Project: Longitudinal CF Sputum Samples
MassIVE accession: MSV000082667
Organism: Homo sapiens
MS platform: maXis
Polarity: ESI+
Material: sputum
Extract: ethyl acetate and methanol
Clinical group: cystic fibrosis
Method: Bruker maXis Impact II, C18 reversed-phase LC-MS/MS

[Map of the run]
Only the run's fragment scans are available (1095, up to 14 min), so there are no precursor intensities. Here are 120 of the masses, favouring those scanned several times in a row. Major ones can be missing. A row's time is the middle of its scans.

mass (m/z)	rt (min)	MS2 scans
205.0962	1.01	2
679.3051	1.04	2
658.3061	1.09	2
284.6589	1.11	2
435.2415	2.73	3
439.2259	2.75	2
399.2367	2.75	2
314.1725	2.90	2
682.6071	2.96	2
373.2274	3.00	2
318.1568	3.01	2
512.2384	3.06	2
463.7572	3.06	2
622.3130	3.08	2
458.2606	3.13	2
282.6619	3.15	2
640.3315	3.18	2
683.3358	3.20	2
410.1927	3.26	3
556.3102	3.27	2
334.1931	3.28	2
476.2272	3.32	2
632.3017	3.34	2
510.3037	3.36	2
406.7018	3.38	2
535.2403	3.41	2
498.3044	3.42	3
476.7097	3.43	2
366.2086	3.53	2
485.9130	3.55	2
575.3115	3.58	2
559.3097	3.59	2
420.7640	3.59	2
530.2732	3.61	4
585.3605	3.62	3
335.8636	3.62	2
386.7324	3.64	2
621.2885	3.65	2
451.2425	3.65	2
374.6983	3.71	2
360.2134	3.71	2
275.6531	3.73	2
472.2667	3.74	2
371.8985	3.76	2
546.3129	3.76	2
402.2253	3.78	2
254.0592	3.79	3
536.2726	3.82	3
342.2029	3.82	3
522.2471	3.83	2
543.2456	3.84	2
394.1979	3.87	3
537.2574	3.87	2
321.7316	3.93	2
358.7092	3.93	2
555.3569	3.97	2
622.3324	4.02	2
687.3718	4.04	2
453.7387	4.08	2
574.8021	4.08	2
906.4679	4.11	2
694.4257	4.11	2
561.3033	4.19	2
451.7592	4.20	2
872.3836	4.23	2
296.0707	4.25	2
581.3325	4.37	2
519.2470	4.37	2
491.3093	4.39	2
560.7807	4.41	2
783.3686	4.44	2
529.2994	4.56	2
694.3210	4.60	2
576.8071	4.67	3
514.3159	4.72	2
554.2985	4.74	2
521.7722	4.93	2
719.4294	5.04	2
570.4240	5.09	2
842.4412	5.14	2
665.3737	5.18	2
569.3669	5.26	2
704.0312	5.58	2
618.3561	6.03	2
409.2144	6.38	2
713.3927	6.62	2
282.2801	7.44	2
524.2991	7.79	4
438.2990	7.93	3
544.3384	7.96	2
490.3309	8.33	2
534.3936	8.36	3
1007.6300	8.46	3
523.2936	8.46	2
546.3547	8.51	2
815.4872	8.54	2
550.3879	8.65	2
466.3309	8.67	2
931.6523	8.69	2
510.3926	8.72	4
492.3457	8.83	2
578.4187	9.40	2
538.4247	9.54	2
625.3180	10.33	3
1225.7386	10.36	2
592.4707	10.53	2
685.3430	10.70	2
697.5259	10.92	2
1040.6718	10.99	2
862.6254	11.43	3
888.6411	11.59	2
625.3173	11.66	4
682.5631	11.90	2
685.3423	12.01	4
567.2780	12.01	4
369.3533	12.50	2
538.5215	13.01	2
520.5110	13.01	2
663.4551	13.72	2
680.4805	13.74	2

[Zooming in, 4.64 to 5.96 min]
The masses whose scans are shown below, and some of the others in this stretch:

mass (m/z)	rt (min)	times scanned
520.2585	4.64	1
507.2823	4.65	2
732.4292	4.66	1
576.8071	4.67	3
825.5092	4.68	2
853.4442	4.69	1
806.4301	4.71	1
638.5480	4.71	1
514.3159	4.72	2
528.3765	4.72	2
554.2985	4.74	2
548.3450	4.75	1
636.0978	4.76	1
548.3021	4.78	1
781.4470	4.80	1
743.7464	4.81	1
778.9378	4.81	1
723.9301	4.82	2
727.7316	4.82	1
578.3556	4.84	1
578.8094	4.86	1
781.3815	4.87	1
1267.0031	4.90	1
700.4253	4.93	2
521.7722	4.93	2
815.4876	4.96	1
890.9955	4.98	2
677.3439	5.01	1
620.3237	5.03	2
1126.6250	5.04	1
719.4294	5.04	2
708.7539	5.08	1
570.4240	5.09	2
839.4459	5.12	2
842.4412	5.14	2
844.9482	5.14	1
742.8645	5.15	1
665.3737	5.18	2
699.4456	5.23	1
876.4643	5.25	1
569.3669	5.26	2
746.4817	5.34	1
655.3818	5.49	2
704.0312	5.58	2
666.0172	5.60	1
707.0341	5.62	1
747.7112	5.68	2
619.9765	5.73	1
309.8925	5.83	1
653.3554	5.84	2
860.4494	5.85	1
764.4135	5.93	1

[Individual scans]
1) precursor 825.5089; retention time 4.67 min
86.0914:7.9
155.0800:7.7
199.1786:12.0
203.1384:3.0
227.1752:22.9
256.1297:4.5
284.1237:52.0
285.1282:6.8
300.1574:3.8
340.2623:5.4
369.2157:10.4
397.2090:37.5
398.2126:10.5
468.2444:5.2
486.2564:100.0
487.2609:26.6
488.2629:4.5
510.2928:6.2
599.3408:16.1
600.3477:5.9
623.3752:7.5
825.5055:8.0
Ion formula probably C39H69N8O11+. Confidence 0.76.
Peak formulas, by exact mass: 227.1752 C12H23N2O2+ | 340.2623 C23H34NO+ | 369.2157 C22H29N2O3+ | 510.2928 C24H40N5O7+ | 600.3477 C29H50N3O10+ | 825.5055 C39H69N8O11+ (precursor)

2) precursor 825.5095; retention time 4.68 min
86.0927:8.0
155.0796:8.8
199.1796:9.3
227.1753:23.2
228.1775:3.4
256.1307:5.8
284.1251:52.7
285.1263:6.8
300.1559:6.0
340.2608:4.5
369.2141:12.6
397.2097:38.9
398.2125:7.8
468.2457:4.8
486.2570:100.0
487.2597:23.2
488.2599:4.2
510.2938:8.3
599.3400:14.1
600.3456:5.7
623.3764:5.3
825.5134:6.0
Ion formula probably C39H69N8O11+. Confidence 0.76.
Peak formulas, by exact mass: 199.1796 C11H23N2O+ | 227.1753 C12H23N2O2+ | 284.1251 C13H14N7O+ | 369.2141 C18H25N8O+ | 486.2570 C26H36N3O6+ | 825.5134 C39H69N8O11+ (precursor)

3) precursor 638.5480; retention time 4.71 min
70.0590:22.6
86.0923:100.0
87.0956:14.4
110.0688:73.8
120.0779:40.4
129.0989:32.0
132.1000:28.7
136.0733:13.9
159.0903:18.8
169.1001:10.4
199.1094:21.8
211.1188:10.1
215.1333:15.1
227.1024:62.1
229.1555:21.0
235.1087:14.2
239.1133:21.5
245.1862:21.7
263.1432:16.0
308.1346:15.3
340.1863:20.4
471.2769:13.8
Fragments with one fitting formula: 169.1001 C13H13+, 159.0903 C10H11N2+.

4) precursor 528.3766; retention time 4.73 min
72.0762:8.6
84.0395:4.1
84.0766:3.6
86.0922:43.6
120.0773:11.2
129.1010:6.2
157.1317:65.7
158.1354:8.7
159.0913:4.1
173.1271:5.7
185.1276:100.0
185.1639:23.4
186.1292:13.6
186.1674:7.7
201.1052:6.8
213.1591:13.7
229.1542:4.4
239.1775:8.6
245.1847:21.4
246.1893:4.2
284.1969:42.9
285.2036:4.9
Composition C26H50N5O6+; not identified further. Confidence 0.99.
Peak formulas, by exact mass: 159.0913 C10H11N2+ | 173.1271 C8H17N2O2+ | 185.1276 C9H17N2O2+ | 185.1639 C10H21N2O+ | 213.1591 C11H21N2O2+ | 229.1542 C11H21N2O3+ | 239.1775 C18H23+ | 245.1847 C12H25N2O3+ | 284.1969 C14H26N3O3+

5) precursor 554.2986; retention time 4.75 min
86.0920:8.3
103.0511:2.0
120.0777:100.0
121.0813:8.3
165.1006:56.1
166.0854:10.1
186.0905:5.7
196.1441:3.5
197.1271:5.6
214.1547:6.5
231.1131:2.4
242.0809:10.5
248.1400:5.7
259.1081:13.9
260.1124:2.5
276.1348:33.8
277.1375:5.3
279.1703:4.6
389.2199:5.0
Likely formula C29H39N5O6 ([M+H]+, ion C29H40N5O6+). Confidence 1.00.
Peak formulas, by exact mass: 165.1006 C7H11N5+• | 166.0854 C9H12NO2+ | 186.0905 C12H12NO+ | 197.1271 C10H17N2O2+ | 214.1547 C10H20N3O2+ | 242.0809 C14H12NO3+ | 259.1081 C14H15N2O3+ | 279.1703 C15H23N2O3+
Candidates for C29H39N5O6 [M+H]+, with the chance of each: 0.11 CC(C)CC(NC(=O)C(CCC(N)=O)NC(=O)C(N)Cc1ccccc1)C(=O)NC(Cc1ccccc1)C(=O)O (in silico) | 0.06 CCC(C)C(NC(=O)C(CCC(N)=O)NC(=O)C(N)Cc1ccccc1)C(=O)NC(Cc1ccccc1)C(=O)O (in silico) | 0.83 other

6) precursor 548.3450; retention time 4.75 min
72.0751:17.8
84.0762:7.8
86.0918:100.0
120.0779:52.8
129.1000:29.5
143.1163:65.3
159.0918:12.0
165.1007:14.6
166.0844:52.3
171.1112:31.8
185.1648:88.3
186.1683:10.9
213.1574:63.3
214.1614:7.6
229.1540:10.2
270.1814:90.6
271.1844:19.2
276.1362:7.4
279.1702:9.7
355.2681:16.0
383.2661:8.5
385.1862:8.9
Likely formula C28H45N5O6 ([M+H]+, ion C28H46N5O6+). Confidence 0.97.
Peak formulas, by exact mass: 159.0918 C10H11N2+ | 166.0844 C7H10N4O+• | 185.1648 C10H21N2O+ | 229.1540 C11H21N2O3+ | 279.1702 C15H23N2O3+ | 355.2681 C18H35N4O3+ (loss of C10H11NO3)

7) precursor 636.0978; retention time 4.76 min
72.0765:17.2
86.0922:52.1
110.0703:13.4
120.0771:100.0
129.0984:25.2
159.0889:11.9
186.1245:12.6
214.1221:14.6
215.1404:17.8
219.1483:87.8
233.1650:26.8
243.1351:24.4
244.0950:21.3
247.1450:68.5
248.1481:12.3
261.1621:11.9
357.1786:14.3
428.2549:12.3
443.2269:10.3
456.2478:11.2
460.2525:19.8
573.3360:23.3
Fragments with one fitting formula: 110.0703 C5H8N3+. Formula candidates: C17H28N5O17P2+, score 0.10.

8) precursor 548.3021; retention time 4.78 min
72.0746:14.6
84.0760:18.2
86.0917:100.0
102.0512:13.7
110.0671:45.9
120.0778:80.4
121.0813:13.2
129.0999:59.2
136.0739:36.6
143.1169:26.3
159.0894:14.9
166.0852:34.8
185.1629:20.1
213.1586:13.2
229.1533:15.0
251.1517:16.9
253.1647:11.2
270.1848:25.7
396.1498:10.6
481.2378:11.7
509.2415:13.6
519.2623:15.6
Unknown.

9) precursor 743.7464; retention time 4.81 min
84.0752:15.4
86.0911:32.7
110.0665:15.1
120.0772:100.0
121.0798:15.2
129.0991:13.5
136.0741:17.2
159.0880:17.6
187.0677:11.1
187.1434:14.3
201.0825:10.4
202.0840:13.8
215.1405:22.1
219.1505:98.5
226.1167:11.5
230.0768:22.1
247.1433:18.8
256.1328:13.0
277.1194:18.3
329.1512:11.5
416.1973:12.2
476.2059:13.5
No annotation.

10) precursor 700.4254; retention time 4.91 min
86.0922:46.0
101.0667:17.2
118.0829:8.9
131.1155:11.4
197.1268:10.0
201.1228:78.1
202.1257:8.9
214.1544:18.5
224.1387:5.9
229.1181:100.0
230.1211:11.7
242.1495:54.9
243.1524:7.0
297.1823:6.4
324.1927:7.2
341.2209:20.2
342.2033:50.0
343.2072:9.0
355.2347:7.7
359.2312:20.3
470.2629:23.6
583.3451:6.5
Composition C32H58N7O10+; not identified further. Confidence 0.91.
Peak formulas, by exact mass: 201.1228 C9H17N2O3+ | 214.1544 C10H20N3O2+ | 224.1387 C11H18N3O2+ | 242.1495 C11H20N3O3+ | 297.1823 C16H21N6+ | 324.1927 C17H22N7+ | 341.2209 C21H29N2O2+ | 342.2033 C17H24N7O+ | 359.2312 C21H31N2O3+ | 470.2629 C23H38N2O8+•

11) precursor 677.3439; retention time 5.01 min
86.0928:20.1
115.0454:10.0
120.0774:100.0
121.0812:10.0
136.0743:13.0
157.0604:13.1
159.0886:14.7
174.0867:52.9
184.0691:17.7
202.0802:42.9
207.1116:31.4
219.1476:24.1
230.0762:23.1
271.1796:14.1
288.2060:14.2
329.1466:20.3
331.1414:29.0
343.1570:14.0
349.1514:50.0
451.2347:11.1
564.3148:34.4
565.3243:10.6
Fragments with one fitting formula: 157.0604 C6H9N2O3+.

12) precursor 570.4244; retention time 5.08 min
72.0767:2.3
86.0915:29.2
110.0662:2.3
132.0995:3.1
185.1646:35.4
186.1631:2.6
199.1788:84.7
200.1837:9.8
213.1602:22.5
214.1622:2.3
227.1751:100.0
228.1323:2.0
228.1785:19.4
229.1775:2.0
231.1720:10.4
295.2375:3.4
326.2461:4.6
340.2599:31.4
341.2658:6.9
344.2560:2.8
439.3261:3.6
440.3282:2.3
Likely formula C29H55N5O6 ([M+H]+, ion C29H56N5O6+). Confidence 0.99.
Peak formulas, by exact mass: 185.1646 C10H21N2O+ | 213.1602 C11H21N2O2+ | 227.1751 C12H23N2O2+ | 231.1720 C14H21N3+•

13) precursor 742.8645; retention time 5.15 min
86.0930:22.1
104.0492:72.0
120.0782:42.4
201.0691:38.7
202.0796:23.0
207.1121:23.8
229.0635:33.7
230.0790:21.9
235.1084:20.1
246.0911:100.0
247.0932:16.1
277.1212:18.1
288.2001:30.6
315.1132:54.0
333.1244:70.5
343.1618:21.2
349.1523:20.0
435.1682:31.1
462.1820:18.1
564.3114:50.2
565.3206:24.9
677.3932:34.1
Fragments with one fitting formula: 104.0492 C7H6N+.

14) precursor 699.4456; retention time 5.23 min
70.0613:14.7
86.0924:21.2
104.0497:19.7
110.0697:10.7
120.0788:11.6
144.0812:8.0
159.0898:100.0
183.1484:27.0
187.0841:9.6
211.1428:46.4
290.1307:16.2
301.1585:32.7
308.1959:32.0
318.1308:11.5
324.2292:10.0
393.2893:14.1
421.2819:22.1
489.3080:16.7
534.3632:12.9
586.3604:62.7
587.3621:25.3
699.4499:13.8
Ion formula probably C37H59N6O7+. Confidence 0.53.
Peak formulas, by exact mass: 104.0497 C7H6N+ | 144.0812 C10H10N+ | 183.1484 C10H19N2O+ | 211.1428 C11H19N2O2+ | 290.1307 C20H18O2+• | 301.1585 C22H21O+ | 308.1959 C16H26N3O3+ | 318.1308 C15H18N4O4+• | 393.2893 C26H37N2O+ | 534.3632 C28H48N5O5+ (loss of C9H11NO2) | 699.4499 C37H59N6O7+ (precursor)

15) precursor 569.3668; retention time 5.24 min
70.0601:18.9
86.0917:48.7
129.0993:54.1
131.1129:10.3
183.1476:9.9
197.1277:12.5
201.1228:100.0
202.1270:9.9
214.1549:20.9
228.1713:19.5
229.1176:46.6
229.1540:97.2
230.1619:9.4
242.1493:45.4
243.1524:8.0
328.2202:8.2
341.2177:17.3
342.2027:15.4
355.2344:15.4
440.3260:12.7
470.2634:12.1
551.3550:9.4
Likely formula C27H48N6O7 ([M+H]+, ion C27H49N6O7+). Confidence 0.71.
Peak formulas, by exact mass: 197.1277 C10H17N2O2+ | 201.1228 C9H17N2O3+ | 214.1549 C10H20N3O2+ | 229.1176 C10H17N2O4+ | 229.1540 C11H21N2O3+ | 242.1493 C11H20N3O3+ | 341.2177 C16H29N4O4+ | 440.3260 C25H40N6O+• | 551.3550 C27H47N6O6+ (loss of H2O)

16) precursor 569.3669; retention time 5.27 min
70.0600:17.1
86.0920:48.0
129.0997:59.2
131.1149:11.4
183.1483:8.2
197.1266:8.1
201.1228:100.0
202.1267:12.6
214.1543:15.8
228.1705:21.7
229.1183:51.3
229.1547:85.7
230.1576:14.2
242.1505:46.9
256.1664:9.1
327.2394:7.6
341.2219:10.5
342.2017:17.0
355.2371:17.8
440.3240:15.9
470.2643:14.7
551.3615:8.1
Likely formula C27H48N6O7 ([M+H]+, ion C27H49N6O7+). Confidence 0.71.
Peak formulas, by exact mass: 183.1483 C10H19N2O+ | 201.1228 C9H17N2O3+ | 214.1543 C10H20N3O2+ | 228.1705 C11H22N3O2+ | 229.1547 C11H21N2O3+ | 342.2017 C16H28N3O5+

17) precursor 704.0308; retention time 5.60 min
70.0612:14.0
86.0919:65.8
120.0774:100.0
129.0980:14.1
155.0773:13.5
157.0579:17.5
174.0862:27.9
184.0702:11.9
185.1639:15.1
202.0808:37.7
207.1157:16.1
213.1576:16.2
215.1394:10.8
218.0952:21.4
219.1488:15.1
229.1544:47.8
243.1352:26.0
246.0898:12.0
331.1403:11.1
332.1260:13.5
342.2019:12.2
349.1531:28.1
Fragments with one fitting formula: 174.0862 C6H12N3O3+.

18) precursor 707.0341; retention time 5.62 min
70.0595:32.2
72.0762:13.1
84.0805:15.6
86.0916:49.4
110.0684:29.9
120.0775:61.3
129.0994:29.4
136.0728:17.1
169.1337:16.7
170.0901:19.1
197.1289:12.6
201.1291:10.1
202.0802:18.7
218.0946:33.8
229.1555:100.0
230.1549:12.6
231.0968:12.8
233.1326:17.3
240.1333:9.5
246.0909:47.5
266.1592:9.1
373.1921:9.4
Fragments with one fitting formula: 169.1337 C9H17N2O+, 84.0805 C5H10N+.

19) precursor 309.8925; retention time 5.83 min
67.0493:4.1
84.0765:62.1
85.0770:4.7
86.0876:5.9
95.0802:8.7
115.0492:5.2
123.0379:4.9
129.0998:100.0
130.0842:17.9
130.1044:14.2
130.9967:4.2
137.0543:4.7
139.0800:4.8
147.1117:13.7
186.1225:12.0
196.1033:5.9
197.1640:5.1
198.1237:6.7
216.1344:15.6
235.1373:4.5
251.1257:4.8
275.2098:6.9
Not annotated.

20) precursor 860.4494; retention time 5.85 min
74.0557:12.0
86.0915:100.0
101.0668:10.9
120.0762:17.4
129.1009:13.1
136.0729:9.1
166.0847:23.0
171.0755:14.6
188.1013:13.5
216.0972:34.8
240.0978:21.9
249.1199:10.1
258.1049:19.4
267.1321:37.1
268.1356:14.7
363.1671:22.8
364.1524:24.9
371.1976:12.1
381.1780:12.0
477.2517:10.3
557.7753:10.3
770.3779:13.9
Fragments with one fitting formula: 171.0755 C7H11N2O3+.

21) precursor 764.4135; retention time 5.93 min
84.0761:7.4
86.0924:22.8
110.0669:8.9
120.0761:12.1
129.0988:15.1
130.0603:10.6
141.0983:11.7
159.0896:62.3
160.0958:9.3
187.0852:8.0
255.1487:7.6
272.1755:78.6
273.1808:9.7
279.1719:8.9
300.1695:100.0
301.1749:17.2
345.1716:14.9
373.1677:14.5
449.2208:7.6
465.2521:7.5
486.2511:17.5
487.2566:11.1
Ion formula probably C43H54N7O6+. The call may need more than this one scan. Confidence 0.50.
Peak formulas, by exact mass: 130.0603 C4H8N3O2+ | 187.0852 C11H11N2O+ | 255.1487 C16H19N2O+ | 272.1755 C16H22N3O+ | 300.1695 C17H22N3O2+ | 373.1677 C27H21N2+ | 449.2208 C30H29N2O2+ | 465.2521 C31H33N2O2+ | 486.2511 C33H32N3O+

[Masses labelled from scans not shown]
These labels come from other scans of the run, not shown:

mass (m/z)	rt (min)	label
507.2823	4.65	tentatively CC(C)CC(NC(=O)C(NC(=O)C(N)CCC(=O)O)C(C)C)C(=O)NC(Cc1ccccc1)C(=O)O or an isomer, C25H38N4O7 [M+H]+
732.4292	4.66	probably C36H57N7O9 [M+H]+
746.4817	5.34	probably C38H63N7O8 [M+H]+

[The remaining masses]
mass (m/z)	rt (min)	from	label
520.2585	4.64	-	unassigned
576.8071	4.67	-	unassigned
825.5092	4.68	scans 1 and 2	tentatively C39H69N8O11+
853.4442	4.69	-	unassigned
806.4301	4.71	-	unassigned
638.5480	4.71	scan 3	unassigned
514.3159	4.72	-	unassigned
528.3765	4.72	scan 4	C26H50N5O6+
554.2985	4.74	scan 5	probably C29H39N5O6 [M+H]+
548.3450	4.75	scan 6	probably C28H45N5O6 [M+H]+
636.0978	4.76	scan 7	unassigned
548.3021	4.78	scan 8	unassigned
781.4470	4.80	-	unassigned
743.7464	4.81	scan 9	unassigned
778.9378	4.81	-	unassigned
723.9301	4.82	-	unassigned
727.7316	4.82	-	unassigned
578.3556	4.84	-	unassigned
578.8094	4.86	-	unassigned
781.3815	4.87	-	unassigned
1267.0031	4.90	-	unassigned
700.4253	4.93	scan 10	C32H58N7O10+
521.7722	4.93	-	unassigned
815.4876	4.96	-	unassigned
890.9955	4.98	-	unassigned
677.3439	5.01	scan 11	unassigned
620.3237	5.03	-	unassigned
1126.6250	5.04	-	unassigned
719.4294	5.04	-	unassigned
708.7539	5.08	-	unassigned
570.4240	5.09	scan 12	probably C29H55N5O6 [M+H]+
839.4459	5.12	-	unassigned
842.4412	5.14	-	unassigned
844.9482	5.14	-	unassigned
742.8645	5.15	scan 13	unassigned
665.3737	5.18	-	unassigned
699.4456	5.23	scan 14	tentatively C37H59N6O7+
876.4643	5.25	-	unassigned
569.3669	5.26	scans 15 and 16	probably C27H48N6O7 [M+H]+
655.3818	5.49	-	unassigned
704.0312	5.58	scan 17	unassigned
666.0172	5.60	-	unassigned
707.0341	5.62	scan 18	unassigned
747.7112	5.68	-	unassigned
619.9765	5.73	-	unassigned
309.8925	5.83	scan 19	unassigned
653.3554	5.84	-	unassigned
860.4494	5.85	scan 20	unassigned
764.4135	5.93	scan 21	tentatively C43H54N7O6+